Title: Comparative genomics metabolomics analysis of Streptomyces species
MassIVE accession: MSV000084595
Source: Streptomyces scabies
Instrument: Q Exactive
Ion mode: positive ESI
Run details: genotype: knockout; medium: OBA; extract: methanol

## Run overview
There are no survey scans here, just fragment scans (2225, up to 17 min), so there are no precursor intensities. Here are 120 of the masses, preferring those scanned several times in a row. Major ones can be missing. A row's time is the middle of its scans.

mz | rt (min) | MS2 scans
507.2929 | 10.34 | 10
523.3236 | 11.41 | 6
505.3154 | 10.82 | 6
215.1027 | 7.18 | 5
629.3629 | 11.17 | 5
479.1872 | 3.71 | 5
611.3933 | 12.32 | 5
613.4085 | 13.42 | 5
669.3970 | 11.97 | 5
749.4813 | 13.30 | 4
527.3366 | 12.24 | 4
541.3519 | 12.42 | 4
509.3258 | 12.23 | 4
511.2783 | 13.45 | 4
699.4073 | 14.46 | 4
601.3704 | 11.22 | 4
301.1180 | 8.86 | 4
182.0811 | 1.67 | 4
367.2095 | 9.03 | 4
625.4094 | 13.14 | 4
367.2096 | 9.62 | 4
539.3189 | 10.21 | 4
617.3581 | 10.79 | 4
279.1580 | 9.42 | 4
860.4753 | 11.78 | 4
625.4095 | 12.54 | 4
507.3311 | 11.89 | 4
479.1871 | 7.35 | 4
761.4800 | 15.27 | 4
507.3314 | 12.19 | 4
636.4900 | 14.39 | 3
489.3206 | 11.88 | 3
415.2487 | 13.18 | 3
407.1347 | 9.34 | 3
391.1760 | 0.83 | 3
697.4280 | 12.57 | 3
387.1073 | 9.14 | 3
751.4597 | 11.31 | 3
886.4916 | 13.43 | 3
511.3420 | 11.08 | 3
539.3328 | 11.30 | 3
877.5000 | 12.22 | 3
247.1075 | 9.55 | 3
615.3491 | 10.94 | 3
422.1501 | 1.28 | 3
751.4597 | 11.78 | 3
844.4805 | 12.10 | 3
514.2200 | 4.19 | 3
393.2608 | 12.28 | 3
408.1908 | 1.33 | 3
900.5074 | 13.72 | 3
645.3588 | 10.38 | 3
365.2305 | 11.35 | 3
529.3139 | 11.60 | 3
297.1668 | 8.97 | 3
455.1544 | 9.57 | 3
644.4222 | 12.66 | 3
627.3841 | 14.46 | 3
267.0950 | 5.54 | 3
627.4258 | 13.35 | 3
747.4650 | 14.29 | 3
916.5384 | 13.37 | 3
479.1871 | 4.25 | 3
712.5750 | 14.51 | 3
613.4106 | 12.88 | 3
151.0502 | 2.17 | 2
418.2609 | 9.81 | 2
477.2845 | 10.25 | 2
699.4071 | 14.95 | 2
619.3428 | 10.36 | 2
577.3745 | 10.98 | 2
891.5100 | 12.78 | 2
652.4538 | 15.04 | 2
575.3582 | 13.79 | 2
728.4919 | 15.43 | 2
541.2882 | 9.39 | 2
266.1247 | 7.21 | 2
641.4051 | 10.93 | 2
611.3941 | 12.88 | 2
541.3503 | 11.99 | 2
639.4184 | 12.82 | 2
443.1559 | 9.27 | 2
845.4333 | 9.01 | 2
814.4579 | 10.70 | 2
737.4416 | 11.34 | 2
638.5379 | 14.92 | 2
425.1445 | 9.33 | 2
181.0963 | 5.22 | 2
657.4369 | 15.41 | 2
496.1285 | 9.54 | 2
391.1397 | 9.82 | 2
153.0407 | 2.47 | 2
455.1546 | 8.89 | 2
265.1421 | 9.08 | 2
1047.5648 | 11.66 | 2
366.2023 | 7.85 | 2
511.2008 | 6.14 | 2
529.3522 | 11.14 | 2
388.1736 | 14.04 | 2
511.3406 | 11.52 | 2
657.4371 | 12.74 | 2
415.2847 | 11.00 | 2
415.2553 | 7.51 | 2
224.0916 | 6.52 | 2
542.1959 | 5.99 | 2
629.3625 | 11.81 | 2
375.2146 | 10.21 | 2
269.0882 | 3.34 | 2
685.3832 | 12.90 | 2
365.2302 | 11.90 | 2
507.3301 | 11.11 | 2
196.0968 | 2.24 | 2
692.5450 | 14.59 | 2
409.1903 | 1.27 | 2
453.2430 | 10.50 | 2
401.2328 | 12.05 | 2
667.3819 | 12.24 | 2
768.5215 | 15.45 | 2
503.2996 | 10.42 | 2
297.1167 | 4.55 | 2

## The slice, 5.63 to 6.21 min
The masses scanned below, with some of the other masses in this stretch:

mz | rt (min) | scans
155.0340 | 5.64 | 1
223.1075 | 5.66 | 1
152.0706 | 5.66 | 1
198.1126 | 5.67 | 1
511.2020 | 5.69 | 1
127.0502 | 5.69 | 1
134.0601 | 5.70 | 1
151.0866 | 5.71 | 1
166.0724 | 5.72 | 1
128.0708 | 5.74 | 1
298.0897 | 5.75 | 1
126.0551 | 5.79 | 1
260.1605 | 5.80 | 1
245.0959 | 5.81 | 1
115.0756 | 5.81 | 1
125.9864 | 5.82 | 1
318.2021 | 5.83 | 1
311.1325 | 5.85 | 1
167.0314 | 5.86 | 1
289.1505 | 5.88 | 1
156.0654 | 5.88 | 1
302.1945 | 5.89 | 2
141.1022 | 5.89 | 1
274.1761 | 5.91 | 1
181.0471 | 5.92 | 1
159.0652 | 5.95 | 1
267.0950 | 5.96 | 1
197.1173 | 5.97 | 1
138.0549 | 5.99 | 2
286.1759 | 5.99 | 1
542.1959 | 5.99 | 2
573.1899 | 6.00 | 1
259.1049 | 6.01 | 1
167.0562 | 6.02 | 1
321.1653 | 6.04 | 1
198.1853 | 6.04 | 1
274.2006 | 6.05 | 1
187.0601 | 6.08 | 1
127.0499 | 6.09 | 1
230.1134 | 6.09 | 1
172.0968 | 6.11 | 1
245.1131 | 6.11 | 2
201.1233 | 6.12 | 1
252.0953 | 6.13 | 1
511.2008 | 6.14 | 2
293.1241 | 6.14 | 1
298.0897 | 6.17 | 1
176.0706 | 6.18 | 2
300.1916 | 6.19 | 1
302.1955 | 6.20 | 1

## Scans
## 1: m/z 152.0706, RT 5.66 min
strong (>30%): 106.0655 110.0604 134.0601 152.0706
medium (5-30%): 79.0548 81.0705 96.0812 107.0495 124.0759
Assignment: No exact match. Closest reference: 3,4-dihydroxyphenylglycol, OCC(O)c1ccc(O)c(O)c1 ([M+H-H2O]+ 153.0546), shifted by -0.9840 (+HN -O). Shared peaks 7, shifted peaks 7. Ion formula C8H10NO2+. The scaffold is a hypothesis.
Peak assignments:
79.0548 = C6H7+ (C2H3NO2 lost)
81.0705 = C6H9+ (C2HNO2 lost)
96.0812 = C6H10N+ (C2O2 lost)
106.0655 = C7H8N+ (CH2O2 lost)
107.0495 = C7H7O+ (CH3NO lost)
110.0604 = C6H8NO+ (C2H2O lost)
124.0759 = C7H10NO+ (CO lost)
134.0601 = C8H8NO+ (H2O lost)
152.0706 = precursor

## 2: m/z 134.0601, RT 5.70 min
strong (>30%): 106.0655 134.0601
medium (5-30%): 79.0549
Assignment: Tentatively 2-Oxindole, O=C1Cc2ccccc2N1 (C8H7NO, [M+H]+).
Chance of each structure for C8H7NO [M+H]+:
2-Oxindole, O=C1Cc2ccccc2N1, p=52%
not listed, p=48%
Peak assignments:
79.0549 = C6H7+ (C2HNO lost)
106.0655 = C7H8N+ (CO lost)
134.0601 = precursor

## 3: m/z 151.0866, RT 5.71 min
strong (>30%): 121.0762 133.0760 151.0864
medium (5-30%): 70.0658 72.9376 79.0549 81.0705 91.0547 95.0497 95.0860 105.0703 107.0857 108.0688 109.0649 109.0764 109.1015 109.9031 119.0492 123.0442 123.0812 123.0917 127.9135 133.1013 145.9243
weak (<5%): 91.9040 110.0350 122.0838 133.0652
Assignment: Comes out with scan 2, and the two masses fit one molecule, C8H7NO, as [M+H]+ there and [M+NH4]+ here. The ion is then C8H11N2O+.
Peak assignments:
70.0658 = C4H8N+ (C4H3NO lost)
79.0549 = C6H7+ (C2H4N2O lost)
81.0705 = C6H9+ (C2H2N2O lost)
91.0547 = C7H7+ (CH4N2O lost)
95.0497 = C6H7O+ (C2H4N2 lost)
95.0860 = C7H11+ (CN2O lost)
108.0688 = C6H8N2+•
109.0649 = C7H9O+ (CH2N2 lost)
109.0764 = C6H9N2+ (C2H2O lost)
121.0762 = C7H9N2+ (CH2O lost)
123.0917 = C7H11N2+ (CO lost)
133.0760 = C8H9N2+ (H2O lost)
151.0864 = precursor

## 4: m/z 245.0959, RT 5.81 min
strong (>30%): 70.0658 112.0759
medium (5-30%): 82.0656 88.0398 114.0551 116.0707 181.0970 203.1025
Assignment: Ion formula probably C10H17N2O3S+.
Chance of each structure for C10H16N2O3S [M+H]+:
Cyclo(L-Pro-OMet), C[S+]([O-])CCC1NC(=O)C2CCCN2C1=O, p=11%
not listed, p=89%
Peak assignments:
70.0658 = C4H8N+
82.0656 = C5H8N+
88.0398 = C3H6NO2+
112.0759 = C6H10NO+
114.0551 = C5H8NO2+
116.0707 = C5H10NO2+
181.0970 = C9H13N2O2+ (CH4OS lost)

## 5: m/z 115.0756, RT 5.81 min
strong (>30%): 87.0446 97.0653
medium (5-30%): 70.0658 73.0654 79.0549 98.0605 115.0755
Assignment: Mass differences fit H2O to 97.0653, C2H4 to 87.0446, 2 H2O to 79.0549. Low-mass fragments fit 97.0653 C6H9O+, 87.0446 C4H7O2+.

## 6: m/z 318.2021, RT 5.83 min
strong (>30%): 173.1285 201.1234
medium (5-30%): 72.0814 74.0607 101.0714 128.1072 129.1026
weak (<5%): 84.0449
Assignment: Likely formula C14H27N3O5 ([M+H]+, ion C14H28N3O5+). Class: Polypeptides.
Chance of each structure for C14H27N3O5 [M+H]+:
Thr-Val-Val, CC(C)C(NC(=O)C(NC(=O)C(N)C(C)O)C(C)C)C(=O)O, p=15%
Ser-Leu-Val, CC(C)CC(NC(=O)C(N)CO)C(=O)NC(C(=O)O)C(C)C, p=3%
not listed, p=82%
Peak assignments:
72.0814 = C4H10N+
74.0607 = C3H8NO+
84.0449 = C4H6NO+
101.0714 = C4H9N2O+
128.1072 = C7H14NO+
129.1026 = C6H13N2O+
173.1285 = C8H17N2O2+
201.1234 = C9H17N2O3+

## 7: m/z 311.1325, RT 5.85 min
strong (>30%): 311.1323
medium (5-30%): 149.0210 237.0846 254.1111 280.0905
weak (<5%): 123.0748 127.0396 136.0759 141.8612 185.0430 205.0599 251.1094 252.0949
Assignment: The ion is C11H20N4NaO5+. Another ion of the same compound would help confirm this.
Peak assignments:
127.0396 = C6H7O3+
136.0759 = C8H10NO+
149.0210 = C6H6NaO3+
185.0430 = C6H10NaO5+
237.0846 = C9H14N2NaO4+ (C2H6N2O lost)
252.0949 = C9H15N3NaO4+ (C2H5NO lost)
254.1111 = C9H17N3NaO4+ (C2H3NO lost)
280.0905 = C10H15N3NaO5+ (CH5N lost)
311.1323 = precursor

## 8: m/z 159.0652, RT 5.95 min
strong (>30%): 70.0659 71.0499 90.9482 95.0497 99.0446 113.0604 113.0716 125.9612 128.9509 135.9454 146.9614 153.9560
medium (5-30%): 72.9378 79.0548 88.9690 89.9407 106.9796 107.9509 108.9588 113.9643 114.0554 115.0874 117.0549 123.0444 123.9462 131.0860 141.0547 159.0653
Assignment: Mass differences fit C2H2O to 117.0549, CH2O2 to 113.0604, C2H4O2 to 99.0446, CH2O2 + H2O to 95.0497. Low-mass fragments fit 141.0547 C7H9O3+, 117.0549 C5H9O3+, 114.0554 C5H8NO2+, 99.0446 C5H7O2+, 95.0497 C6H7O+.

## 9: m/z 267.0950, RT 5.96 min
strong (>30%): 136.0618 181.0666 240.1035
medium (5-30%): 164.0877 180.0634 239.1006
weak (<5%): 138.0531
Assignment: The ion is C10H16N2NaO5+. Another ion of the same compound would help confirm this. Some main peaks are unassigned, so the spectrum may be mixed.

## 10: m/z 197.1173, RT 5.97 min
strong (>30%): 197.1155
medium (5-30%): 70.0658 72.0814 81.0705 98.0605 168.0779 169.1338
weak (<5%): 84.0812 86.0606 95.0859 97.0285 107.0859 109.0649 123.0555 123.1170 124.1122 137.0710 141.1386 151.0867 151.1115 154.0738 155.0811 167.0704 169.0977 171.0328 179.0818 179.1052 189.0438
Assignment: Mass differences fit CH2O2 to 151.1115, C2H2O3 to 123.1170. Low-mass fragments fit 169.0977 C8H13N2O2+, 151.0867 C8H11N2O+, 137.0710 C7H9N2O+, 124.1122 C8H14N+, 123.1170 C9H15+, 123.0555 C6H7N2O+, 109.0649 C7H9O+, 107.0859 C8H11+, 97.0285 C5H5O2+, 95.0859 C7H11+, 81.0705 C6H9+.

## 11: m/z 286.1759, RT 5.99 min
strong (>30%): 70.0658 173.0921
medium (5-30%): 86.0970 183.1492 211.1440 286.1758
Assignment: Tentatively Ile-Pro-Gly, CCC(C)C(N)C(=O)N1CCCC1C(=O)NCC(=O)O or a related isomer (C13H23N3O4, [M+H]+).
Peak assignments:
70.0658 = C4H8N+
86.0970 = C5H12N+
173.0921 = C7H13N2O3+
183.1492 = C10H19N2O+
211.1440 = C11H19N2O2+ (C2H5NO2 lost)
286.1758 = precursor

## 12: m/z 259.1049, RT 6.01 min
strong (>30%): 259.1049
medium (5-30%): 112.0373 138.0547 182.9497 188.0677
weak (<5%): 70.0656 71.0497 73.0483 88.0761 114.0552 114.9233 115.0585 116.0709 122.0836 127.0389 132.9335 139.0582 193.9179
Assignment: Ion formula probably C12H16N2NaO3+.
Chance of each structure for C12H16N2O3 [M+Na]+:
Ala-phe, CC(N)C(=O)NC(Cc1ccccc1)C(=O)O, p=13%
CC(C(=NO)c1ccccc1)N1CCC(O)O1, p=4%
not listed, p=83%
Peak assignments:
70.0656 = C4H8N+
71.0497 = C4H7O+
88.0761 = C4H10NO+
112.0373 = C3H7NNaO2+
114.0552 = C5H8NO2+
116.0709 = C5H10NO2+
122.0836 = C7H10N2+•
127.0389 = C6H7O3+
138.0547 = C7H8NO2+
188.0677 = C9H11NNaO2+ (C3H5NO lost)
259.1049 = precursor

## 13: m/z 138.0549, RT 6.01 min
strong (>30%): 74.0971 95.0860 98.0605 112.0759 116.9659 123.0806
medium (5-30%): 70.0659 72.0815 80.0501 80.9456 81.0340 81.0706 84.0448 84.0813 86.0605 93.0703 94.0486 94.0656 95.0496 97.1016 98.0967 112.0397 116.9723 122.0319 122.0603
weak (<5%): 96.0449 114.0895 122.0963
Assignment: Ion formula probably C7H8NO2+. Some main peaks are unassigned, so the spectrum may be mixed.

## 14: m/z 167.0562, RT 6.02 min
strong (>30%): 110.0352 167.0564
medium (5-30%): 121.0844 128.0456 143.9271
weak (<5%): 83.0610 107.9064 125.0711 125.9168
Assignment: Likely formula C6H6N4O2 ([M+H]+, ion C6H7N4O2+).
Chance of each structure for C6H6N4O2 [M+H]+:
1-Methylxanthine, Cn1c(=O)[nH]c2nc[nH]c2c1=O, p=48%
3-imino-5-methylpyrrolo[3,4-c]pyrazole-4,6-diol, Cn1c(O)c2c(c1O)C(=N)N=N2, p=7%
not listed, p=45%
Peak assignments:
83.0610 = C4H7N2+ (C2N2O2 lost)
110.0352 = C4H4N3O+ (C2H3NO lost)
128.0456 = C4H6N3O2+ (C2HN lost)
167.0564 = precursor

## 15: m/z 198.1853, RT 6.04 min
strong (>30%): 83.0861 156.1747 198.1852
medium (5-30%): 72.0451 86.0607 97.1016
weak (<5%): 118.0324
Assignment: Likely formula C12H23NO ([M+H]+, ion C12H24NO+).
Peak assignments:
72.0451 = C3H6NO+
83.0861 = C6H11+
86.0607 = C4H8NO+
97.1016 = C7H13+
156.1747 = C10H22N+ (C2H2O lost)
198.1852 = precursor

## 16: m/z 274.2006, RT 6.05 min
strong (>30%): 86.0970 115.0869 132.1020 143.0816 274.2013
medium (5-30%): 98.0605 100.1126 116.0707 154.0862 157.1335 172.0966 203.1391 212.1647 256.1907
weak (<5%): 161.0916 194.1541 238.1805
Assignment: Mass differences fit H2O to 256.1907. Low-mass fragments fit 172.0966 C8H14NO3+, 132.1020 C6H14NO2+, 116.0707 C5H10NO2+, 100.1126 C6H14N+, 98.0605 C5H8NO+, 86.0970 C5H12N+. Possible markers: 86.0970 (leucine or isoleucine immonium).

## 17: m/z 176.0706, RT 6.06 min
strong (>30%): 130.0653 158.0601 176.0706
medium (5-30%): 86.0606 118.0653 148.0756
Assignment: Likely formula C10H9NO2 ([M+H]+, ion C10H10NO2+).
Peak assignments:
118.0653 = C8H8N+ (C2H2O2 lost)
130.0653 = C9H8N+ (CH2O2 lost)
148.0756 = C9H10NO+ (CO lost)
158.0601 = C10H8NO+ (H2O lost)
176.0706 = precursor

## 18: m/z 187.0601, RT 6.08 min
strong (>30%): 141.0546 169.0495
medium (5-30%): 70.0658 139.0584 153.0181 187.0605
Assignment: Likely formula C8H10O5 ([M+H]+, ion C8H11O5+).
Peak assignments:
141.0546 = C7H9O3+ (CH2O2 lost)
153.0181 = C7H5O4+
169.0495 = C8H9O4+ (H2O lost)
187.0605 = precursor

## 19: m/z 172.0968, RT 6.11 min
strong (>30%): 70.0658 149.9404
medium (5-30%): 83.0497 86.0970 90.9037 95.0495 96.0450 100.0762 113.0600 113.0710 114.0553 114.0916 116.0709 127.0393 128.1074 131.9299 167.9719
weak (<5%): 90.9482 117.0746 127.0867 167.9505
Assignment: Likely formula C8H13NO3 ([M+H]+, ion C8H14NO3+).
Peak assignments:
70.0658 = C4H8N+
83.0497 = C5H7O+ (C3H7NO2 lost)
86.0970 = C5H12N+ (C3H2O3 lost)
95.0495 = C6H7O+ (C2H7NO2 lost)
96.0450 = C5H6NO+ (C3H8O2 lost)
100.0762 = C5H10NO+ (C3H4O2 lost)
113.0600 = C6H9O2+ (C2H5NO lost)
114.0553 = C5H8NO2+ (C3H6O lost)
114.0916 = C6H12NO+ (C2H2O2 lost)
116.0709 = C5H10NO2+ (C3H4O lost)
127.0393 = C6H7O3+ (C2H7N lost)
128.1074 = C7H14NO+ (CO2 lost)

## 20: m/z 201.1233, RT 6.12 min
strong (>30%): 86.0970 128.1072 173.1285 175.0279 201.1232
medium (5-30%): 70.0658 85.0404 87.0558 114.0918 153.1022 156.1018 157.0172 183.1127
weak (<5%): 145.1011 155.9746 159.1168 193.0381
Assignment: Likely formula C9H16N2O3 ([M+H]+, ion C9H17N2O3+). Class: Carboxylic acids and derivatives.
Peak assignments:
70.0658 = C4H8N+
85.0404 = C3H5N2O+
86.0970 = C5H12N+
87.0558 = C3H7N2O+
114.0918 = C6H12NO+ (C3H5NO2 lost)
128.1072 = C7H14NO+ (C2H3NO2 lost)
153.1022 = C8H13N2O+ (CH4O2 lost)
156.1018 = C8H14NO2+ (CH3NO lost)
173.1285 = C8H17N2O2+ (CO lost)
183.1127 = C9H15N2O2+ (H2O lost)
201.1232 = precursor

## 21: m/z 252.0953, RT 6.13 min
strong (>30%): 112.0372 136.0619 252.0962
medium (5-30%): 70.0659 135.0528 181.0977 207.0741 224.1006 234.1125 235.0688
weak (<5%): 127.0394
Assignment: The ion is C9H15N3NaO4+. Another ion of the same compound would help confirm this.
Peak assignments:
70.0659 = C4H8N+
112.0372 = C3H7NNaO2+
127.0394 = C6H7O3+
135.0528 = C5H8N2NaO+
181.0977 = C9H13N2O2+ (H2NNaO2 lost)
207.0741 = C8H12N2NaO3+ (CH3NO lost)
224.1006 = C8H15N3NaO3+ (CO lost)
235.0688 = C9H12N2NaO4+ (NH3 lost)
252.0962 = precursor

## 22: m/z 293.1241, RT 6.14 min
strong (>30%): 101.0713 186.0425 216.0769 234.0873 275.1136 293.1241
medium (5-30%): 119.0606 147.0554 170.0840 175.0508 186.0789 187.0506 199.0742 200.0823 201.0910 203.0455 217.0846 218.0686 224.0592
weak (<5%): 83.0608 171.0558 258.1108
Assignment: Likely formula C13H16N4O4 ([M+H]+, ion C13H17N4O4+).
Peak assignments:
83.0608 = C4H7N2+
101.0713 = C4H9N2O+
119.0606 = C7H7N2+
147.0554 = C8H7N2O+
171.0558 = C10H7N2O+
175.0508 = C9H7N2O2+
186.0425 = C10H6N2O2+•
187.0506 = C10H7N2O2+
199.0742 = C11H9N3O+•
200.0823 = C11H10N3O+ (C2H7NO3 lost)
203.0455 = C10H7N2O3+ (C3H10N2O lost)
216.0769 = C11H10N3O2+ (C2H7NO2 lost)
217.0846 = C11H11N3O2+•
234.0873 = C11H12N3O3+ (C2H5NO lost)
275.1136 = C13H15N4O3+ (H2O lost)
293.1241 = precursor

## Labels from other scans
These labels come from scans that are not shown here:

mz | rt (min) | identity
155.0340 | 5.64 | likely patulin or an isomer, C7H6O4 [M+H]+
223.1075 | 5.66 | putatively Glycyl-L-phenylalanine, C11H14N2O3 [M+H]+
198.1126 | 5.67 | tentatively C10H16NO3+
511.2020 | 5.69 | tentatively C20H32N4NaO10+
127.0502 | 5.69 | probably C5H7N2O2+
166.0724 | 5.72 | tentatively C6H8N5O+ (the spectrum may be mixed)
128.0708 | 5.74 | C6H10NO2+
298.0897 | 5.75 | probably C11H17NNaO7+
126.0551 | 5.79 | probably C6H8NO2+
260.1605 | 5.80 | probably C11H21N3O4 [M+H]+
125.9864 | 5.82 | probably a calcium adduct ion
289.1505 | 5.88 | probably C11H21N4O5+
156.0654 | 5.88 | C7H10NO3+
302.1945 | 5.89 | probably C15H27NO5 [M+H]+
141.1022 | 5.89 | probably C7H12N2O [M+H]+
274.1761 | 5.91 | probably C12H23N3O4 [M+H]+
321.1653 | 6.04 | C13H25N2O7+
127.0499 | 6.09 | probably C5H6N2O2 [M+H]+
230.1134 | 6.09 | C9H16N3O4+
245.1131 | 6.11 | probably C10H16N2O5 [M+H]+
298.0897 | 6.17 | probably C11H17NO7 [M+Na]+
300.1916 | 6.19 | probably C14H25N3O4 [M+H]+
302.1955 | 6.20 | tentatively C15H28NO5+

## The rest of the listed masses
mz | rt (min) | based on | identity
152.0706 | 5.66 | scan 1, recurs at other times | C8H10NO2+ (perhaps background, or a peak's tail)
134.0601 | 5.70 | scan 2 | tentatively 2-Oxindole, C8H7NO [M+H]+
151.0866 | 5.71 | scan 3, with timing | probably [M+NH4]+ of the molecule that gives 134.0601 (tentatively 2-Oxindole)
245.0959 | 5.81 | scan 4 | tentatively C10H17N2O3S+
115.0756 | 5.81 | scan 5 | no label
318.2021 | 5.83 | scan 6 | probably C14H27N3O5 [M+H]+
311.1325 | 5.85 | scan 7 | probably C11H20N4NaO5+
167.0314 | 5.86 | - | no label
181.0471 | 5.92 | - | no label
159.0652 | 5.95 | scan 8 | no label
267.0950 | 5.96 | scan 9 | probably C10H16N2NaO5+ (the spectrum may be mixed)
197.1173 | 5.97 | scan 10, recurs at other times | no label (perhaps background, or a peak's tail)
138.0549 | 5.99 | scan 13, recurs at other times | tentatively C7H8NO2+ (the spectrum may be mixed) (perhaps background, or a peak's tail)
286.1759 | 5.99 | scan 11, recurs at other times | tentatively Ile-Pro-Gly or an isomer, C13H23N3O4 [M+H]+ (perhaps background, or a peak's tail)
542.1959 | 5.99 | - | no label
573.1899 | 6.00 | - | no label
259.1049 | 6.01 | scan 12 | tentatively C12H16N2NaO3+
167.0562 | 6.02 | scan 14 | probably C6H6N4O2 [M+H]+
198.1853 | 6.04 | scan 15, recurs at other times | probably C12H23NO [M+H]+ (perhaps background, or a peak's tail)
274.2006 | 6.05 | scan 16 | no label
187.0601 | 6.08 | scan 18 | probably C8H10O5 [M+H]+
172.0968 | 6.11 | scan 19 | probably C8H13NO3 [M+H]+
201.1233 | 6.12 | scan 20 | probably C9H16N2O3 [M+H]+
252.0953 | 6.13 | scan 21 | probably C9H15N3NaO4+
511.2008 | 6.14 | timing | probably [2M+Na]+ of the molecule that gives 245.1131 (C10H16N2O5)
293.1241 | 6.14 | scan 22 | probably C13H16N4O4 [M+H]+
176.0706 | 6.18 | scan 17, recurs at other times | probably C10H9NO2 [M+H]+ (perhaps background, or a peak's tail)

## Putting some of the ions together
- At 5.70 min, 2 masses probably come from one molecule, tentatively 2-Oxindole (C8H7NO): 134.0601 [M+H]+ and 151.0866 [M+NH4]+.
- At 6.11 min, 2 masses probably come from one molecule, C10H16N2O5: 245.1131 [M+H]+ and 511.2008 [2M+Na]+.